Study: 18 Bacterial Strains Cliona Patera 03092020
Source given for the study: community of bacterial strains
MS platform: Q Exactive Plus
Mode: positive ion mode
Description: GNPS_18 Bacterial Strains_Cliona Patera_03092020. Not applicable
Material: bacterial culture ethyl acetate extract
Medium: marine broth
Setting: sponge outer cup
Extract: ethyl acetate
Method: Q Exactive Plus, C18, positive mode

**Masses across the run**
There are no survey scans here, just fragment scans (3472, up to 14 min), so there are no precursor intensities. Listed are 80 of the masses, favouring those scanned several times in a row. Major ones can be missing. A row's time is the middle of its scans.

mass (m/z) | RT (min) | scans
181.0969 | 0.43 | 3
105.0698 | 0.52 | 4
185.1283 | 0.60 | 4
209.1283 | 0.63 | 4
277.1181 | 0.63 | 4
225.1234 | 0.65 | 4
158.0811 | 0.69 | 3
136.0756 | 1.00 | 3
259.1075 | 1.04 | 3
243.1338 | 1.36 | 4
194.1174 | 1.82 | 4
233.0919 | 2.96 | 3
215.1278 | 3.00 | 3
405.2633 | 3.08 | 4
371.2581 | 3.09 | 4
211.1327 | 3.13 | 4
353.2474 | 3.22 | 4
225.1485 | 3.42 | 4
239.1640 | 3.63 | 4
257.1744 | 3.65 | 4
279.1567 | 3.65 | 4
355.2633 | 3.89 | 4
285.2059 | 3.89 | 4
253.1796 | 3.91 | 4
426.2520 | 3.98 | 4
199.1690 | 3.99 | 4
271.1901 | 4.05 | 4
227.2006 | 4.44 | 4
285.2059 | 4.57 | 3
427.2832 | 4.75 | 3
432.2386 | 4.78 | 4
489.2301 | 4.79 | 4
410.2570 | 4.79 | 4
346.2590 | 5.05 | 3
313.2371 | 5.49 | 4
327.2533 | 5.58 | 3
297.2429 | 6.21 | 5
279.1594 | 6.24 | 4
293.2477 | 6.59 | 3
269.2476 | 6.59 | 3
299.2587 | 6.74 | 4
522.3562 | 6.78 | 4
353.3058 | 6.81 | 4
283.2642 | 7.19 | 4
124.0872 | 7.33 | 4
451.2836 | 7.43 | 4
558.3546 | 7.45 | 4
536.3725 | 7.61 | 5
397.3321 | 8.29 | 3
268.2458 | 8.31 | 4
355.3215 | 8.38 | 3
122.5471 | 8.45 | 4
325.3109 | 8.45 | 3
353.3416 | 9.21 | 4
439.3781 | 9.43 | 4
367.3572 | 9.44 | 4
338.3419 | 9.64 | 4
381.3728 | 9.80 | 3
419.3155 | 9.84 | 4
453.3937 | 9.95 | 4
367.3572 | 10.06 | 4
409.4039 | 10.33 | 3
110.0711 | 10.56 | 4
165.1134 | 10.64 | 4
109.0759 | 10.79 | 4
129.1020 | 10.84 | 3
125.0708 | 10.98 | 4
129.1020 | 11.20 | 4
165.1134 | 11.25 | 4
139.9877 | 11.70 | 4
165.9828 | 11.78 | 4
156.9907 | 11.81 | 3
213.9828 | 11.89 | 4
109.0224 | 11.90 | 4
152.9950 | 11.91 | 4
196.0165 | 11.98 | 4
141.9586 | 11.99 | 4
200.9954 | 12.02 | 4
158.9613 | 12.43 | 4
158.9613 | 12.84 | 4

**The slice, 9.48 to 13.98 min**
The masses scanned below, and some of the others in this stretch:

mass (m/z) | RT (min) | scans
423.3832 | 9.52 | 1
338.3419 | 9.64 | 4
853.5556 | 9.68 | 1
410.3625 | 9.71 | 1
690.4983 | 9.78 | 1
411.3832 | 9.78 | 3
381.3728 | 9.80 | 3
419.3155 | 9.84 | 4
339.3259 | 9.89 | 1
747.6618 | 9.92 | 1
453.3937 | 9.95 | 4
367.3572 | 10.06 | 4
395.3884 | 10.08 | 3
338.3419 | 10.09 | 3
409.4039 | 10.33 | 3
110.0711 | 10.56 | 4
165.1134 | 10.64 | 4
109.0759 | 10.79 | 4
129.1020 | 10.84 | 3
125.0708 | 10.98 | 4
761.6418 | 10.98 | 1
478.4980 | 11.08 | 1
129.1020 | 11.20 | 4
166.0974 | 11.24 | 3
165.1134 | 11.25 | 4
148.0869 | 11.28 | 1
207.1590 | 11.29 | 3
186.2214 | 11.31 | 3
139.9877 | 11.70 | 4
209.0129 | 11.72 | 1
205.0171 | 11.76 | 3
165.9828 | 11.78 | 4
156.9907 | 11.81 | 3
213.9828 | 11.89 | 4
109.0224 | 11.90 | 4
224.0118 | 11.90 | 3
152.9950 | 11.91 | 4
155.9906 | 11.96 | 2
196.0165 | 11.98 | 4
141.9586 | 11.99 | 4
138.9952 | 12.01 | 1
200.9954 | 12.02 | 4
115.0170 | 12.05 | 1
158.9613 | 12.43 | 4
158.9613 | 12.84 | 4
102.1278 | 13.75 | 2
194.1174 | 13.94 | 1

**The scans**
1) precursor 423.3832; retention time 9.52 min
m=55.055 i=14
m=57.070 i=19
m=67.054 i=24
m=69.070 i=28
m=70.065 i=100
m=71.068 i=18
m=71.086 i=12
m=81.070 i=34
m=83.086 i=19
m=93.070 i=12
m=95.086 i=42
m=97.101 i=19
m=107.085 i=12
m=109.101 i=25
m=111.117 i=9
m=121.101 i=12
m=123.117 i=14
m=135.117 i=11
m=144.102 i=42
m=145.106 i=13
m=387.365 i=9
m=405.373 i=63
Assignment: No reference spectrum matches. No confident formula. Losses from the precursor: H2O to 405.373. Small ions: 144.102 C7H14NO2+, 135.117 C10H15+, 123.117 C9H15+, 111.117 C8H15+, 109.101 C8H13+, 107.085 C8H11+, 97.101 C7H13+, 95.086 C7H11+, 93.070 C7H9+, 83.086 C6H11+, 81.070 C6H9+, 71.086 C5H11+, 70.065 C4H8N+, 69.070 C5H9+, 67.054 C5H7+, 57.070 C4H9+, 55.055 C4H7+. Often a marker: 70.065 (proline immonium); isomers are possible.

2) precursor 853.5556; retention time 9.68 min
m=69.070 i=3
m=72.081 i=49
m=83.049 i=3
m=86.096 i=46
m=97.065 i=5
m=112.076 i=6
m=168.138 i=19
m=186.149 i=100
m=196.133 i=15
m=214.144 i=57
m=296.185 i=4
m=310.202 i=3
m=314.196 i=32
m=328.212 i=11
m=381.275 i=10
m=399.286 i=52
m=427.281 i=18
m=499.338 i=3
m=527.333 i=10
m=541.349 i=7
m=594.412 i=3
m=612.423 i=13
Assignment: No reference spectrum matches. No confident formula. Small ions: 86.096 C5H12N+, 72.081 C4H10N+. Often a marker: 86.096 (leucine or isoleucine immonium); isomers are possible.

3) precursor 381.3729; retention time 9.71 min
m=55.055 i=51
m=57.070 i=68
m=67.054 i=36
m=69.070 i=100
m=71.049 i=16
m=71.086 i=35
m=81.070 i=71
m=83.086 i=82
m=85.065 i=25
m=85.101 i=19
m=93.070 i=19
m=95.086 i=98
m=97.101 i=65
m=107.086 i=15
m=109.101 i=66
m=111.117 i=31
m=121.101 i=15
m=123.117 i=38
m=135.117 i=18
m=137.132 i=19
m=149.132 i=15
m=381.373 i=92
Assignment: Ion C25H49O2+, likely [M+H]+ of C25H48O2; structure open. Confidence 0.75.
Peak formulas, by exact mass:
  m/z 381.373 C25H49O2+ precursor
  m/z 149.132 C11H17+
  m/z 137.132 C10H17+
  m/z 135.117 C10H15+
  m/z 123.117 C9H15+
  m/z 111.117 C8H15+
  m/z 109.101 C8H13+
  m/z 107.086 C8H11+
  m/z 97.101 C7H13+
  m/z 95.086 C7H11+
  m/z 93.070 C7H9+
  m/z 85.101 C6H13+
  m/z 85.065 C5H9O+
  m/z 83.086 C6H11+
  m/z 81.070 C6H9+
  m/z 71.086 C5H11+
  m/z 71.049 C4H7O+
  m/z 69.070 C5H9+
  m/z 67.054 C5H7+
  m/z 57.070 C4H9+
  m/z 55.055 C4H7+

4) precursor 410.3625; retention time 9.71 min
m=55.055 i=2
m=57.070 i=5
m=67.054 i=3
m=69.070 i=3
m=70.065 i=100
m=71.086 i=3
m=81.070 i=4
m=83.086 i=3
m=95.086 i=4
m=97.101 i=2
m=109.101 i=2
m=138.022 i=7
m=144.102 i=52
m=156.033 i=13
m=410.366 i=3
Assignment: Tentative composition C25H48NO3+. Confidence 0.73.
Peak formulas, by exact mass:
  m/z 410.366 C25H48NO3+ precursor
  m/z 144.102 C7H14NO2+
  m/z 95.086 C7H11+
  m/z 81.070 C6H9+
  m/z 70.065 C4H8N+
  m/z 57.070 C4H9+

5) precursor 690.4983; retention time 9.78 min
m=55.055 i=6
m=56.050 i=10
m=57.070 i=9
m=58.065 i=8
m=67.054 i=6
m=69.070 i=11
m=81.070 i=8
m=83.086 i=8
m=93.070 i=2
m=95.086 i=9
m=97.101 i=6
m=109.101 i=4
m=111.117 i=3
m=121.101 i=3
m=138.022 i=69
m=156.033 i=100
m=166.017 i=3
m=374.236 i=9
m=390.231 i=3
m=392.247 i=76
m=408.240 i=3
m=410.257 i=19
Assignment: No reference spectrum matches. Formula candidates: C37H72NO8S+ 0.08. Small ions: 97.101 C7H13+, 95.086 C7H11+, 83.086 C6H11+, 81.070 C6H9+, 69.070 C5H9+, 67.054 C5H7+, 58.065 C3H8N+, 57.070 C4H9+, 56.050 C3H6N+, 55.055 C4H7+.

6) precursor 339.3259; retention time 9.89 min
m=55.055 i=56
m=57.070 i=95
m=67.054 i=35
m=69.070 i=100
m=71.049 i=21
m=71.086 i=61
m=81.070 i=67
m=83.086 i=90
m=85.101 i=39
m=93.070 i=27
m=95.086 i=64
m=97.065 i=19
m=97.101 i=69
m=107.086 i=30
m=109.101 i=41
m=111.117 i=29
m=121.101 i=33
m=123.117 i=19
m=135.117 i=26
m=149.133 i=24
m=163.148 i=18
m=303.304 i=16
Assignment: Ion C22H43O2+, likely [M+H-H2O]+ of C22H44O3; structure open. Confidence 0.83. Class: Fatty Acyls.
Peak formulas, by exact mass:
  m/z 303.304 C22H39+ loss of 2 H2O
  m/z 163.148 C12H19+
  m/z 149.133 C11H17+
  m/z 135.117 C10H15+
  m/z 123.117 C9H15+
  m/z 111.117 C8H15+
  m/z 109.101 C8H13+
  m/z 107.086 C8H11+
  m/z 97.101 C7H13+
  m/z 97.065 C6H9O+
  m/z 95.086 C7H11+
  m/z 93.070 C7H9+
  m/z 85.101 C6H13+
  m/z 83.086 C6H11+
  m/z 81.070 C6H9+
  m/z 71.086 C5H11+
  m/z 71.049 C4H7O+
  m/z 69.070 C5H9+
  m/z 67.054 C5H7+
  m/z 57.070 C4H9+
  m/z 55.055 C4H7+

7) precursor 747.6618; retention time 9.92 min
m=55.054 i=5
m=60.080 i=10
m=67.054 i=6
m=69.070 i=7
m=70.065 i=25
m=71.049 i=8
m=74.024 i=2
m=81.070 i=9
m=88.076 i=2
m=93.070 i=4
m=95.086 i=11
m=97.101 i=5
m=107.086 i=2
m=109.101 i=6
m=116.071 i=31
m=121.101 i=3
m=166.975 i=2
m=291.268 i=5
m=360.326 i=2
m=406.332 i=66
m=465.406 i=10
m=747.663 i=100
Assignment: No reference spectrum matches. Formula candidates: C46H87N2O5+ 0.30. Small ions: 116.071 C5H10NO2+, 109.101 C8H13+, 97.101 C7H13+, 95.086 C7H11+, 93.070 C7H9+, 81.070 C6H9+, 70.065 C4H8N+, 69.070 C5H9+, 67.054 C5H7+, 60.080 C3H10N+, 55.054 C4H7+. Often a marker: 70.065 (proline immonium); isomers are possible.

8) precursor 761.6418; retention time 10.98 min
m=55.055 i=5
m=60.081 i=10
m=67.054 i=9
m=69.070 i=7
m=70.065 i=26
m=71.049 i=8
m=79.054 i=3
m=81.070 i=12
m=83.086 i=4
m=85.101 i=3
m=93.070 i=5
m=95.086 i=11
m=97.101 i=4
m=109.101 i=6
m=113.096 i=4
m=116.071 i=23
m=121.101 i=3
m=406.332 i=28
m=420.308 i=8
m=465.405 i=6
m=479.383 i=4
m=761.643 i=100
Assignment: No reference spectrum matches. No confident formula. Small ions: 116.071 C5H10NO2+, 109.101 C8H13+, 97.101 C7H13+, 95.086 C7H11+, 93.070 C7H9+, 85.101 C6H13+, 83.086 C6H11+, 81.070 C6H9+, 79.054 C6H7+, 71.049 C4H7O+, 70.065 C4H8N+, 69.070 C5H9+, 67.054 C5H7+, 60.081 C3H10N+, 55.055 C4H7+. Often a marker: 70.065 (proline immonium); isomers are possible.

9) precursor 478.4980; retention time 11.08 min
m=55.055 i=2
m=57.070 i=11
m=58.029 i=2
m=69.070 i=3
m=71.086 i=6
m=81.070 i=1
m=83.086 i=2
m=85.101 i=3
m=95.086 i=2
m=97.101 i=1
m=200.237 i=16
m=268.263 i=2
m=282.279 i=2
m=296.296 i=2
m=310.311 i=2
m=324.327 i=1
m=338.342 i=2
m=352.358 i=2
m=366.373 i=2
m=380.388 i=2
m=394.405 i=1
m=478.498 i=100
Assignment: [M+H]+ of C32H63NO; a weak lead is N-[(Z)-octadec-9-enyl]tetradecanamide, CCCCCCCCC=CCCCCCCCCNC(=O)CCCCCCCCCCCCC or something close to it. Confidence 0.52. Class: Fatty Acyls.
Peak formulas, by exact mass:
  m/z 478.498 C32H64NO+ precursor
  m/z 394.405 C26H52NO+ loss of C6H12
  m/z 380.388 C25H50NO+ loss of C7H14
  m/z 366.373 C24H48NO+
  m/z 352.358 C23H46NO+
  m/z 338.342 C22H44NO+
  m/z 324.327 C21H42NO+
  m/z 310.311 C20H40NO+
  m/z 296.296 C19H38NO+
  m/z 282.279 C18H36NO+
  m/z 268.263 C17H34NO+
  m/z 200.237 C13H30N+
  m/z 97.101 C7H13+
  m/z 95.086 C7H11+
  m/z 85.101 C6H13+
  m/z 83.086 C6H11+
  m/z 81.070 C6H9+
  m/z 71.086 C5H11+
  m/z 69.070 C5H9+
  m/z 58.029 C2H4NO+
  m/z 57.070 C4H9+
  m/z 55.055 C4H7+

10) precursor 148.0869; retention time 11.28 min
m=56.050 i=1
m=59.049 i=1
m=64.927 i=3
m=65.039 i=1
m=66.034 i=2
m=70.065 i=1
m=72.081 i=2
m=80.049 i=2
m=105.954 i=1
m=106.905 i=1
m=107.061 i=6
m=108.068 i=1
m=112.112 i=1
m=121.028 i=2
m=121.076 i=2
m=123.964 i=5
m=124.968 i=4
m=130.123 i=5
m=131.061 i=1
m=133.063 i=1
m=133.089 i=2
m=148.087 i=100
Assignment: Ion formula C8H10N3+; adduct and structure open.

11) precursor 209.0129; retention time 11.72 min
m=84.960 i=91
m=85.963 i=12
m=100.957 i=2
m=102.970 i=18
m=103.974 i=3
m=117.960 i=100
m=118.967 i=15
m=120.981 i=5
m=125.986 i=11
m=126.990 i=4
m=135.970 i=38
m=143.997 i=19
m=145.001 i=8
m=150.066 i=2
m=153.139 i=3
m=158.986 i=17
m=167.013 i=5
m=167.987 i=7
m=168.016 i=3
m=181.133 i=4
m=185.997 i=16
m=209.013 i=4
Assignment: Likely inorganic or metal-containing ion. Confidence 0.80.

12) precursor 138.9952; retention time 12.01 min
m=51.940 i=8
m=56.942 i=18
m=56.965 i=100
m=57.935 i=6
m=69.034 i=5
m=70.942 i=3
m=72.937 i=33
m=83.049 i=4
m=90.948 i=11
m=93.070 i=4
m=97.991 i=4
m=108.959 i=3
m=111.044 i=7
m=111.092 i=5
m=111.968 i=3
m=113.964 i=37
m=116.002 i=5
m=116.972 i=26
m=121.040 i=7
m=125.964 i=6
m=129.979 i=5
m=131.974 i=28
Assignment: Likely inorganic or metal-containing ion. Confidence 0.80.

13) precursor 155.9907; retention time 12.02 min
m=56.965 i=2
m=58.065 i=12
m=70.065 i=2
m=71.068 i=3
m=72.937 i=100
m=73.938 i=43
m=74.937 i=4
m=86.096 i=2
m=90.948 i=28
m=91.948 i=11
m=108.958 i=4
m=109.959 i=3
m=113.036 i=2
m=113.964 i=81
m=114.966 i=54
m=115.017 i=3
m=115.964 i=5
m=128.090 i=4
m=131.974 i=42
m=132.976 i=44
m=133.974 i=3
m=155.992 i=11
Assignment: Likely inorganic or metal-containing ion. Confidence 0.80.

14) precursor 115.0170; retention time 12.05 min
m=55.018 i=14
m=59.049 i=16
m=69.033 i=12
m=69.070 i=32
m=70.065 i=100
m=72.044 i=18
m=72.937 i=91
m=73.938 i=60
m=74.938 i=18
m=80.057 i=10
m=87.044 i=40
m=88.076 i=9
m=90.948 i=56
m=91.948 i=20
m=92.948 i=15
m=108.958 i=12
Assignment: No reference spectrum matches. No confident formula.

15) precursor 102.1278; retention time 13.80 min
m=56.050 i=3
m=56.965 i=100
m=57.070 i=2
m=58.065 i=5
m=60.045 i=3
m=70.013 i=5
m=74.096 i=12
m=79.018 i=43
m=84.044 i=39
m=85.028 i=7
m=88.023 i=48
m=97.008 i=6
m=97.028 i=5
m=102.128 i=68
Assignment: Ion C6H16N+, likely [M+H]+ of C6H15N; structure open. Some main peaks are unassigned, so the spectrum may be mixed.

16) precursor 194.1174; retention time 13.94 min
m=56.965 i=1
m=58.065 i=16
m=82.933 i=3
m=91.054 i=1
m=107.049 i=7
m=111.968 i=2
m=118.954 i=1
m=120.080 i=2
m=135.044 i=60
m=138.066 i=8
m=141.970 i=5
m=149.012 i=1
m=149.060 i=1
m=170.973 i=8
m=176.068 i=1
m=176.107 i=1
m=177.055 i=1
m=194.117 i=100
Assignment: [M]+ of C11H16NO2; a weak lead is (4-carboxyphenyl)methyl-trimethylazanium, C[N+](C)(C)Cc1ccc(C(=O)O)cc1 or something close to it. Confidence 0.51.
Peak formulas, by exact mass:
  m/z 194.117 C11H16NO2+ precursor
  m/z 135.044 C8H7O2+ loss of C3H9N
  m/z 107.049 C7H7O+ loss of C4H9NO
  m/z 58.065 C3H8N+
Ranked candidates for C11H16NO2 [M]+:
  (4-carboxyphenyl)methyl-trimethylazanium, C[N+](C)(C)Cc1ccc(C(=O)O)cc1: 0.33
  (3-carboxyphenyl)methyl-trimethylazanium, C[N+](C)(C)Cc1cccc(C(=O)O)c1: 0.06
  not listed: 0.61

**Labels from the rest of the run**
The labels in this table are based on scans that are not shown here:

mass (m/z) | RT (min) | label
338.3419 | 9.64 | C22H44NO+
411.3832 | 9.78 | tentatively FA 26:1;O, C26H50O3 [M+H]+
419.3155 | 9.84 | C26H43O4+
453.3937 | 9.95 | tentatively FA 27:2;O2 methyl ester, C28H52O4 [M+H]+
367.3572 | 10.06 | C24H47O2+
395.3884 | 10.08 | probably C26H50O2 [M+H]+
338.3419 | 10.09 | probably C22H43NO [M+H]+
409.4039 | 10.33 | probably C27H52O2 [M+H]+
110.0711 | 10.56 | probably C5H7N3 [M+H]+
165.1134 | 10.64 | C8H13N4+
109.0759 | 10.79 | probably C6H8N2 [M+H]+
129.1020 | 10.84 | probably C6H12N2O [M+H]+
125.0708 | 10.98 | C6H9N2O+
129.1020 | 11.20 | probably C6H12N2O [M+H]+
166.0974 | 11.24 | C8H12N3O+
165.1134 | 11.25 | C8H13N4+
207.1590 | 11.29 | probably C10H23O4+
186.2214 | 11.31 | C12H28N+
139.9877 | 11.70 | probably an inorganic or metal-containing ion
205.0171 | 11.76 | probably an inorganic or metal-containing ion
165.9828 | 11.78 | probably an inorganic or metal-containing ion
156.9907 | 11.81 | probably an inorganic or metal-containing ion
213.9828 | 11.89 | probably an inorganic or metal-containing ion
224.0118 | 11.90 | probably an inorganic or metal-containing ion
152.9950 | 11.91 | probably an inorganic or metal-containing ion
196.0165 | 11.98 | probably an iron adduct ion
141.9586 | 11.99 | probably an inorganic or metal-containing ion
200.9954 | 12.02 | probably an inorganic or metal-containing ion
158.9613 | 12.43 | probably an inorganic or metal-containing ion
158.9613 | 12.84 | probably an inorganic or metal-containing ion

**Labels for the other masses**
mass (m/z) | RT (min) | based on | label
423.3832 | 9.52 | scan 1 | unknown
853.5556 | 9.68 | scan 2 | unknown
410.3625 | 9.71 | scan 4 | tentatively C25H48NO3+
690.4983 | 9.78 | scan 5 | unknown
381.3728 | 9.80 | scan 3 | probably C25H48O2 [M+H]+
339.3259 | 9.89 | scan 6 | probably C22H44O3 [M+H-H2O]+
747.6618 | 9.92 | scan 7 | unknown
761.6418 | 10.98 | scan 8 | unknown
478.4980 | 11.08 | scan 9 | tentatively N-[(Z)-octadec-9-enyl]tetradecanamide or an isomer, C32H63NO [M+H]+
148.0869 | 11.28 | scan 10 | probably C8H10N3+
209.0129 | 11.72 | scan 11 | probably an inorganic or metal-containing ion
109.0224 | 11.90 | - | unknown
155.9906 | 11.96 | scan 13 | probably an inorganic or metal-containing ion
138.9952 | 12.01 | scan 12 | probably an inorganic or metal-containing ion
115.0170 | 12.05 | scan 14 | unknown
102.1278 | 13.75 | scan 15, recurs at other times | probably C6H15N [M+H]+ (the spectrum may be mixed) (perhaps background, or a peak's tail)
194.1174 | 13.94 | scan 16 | tentatively (4-carboxyphenyl)methyl-trimethylazanium or an isomer, C11H16NO2 [M]+, usually a lab contaminant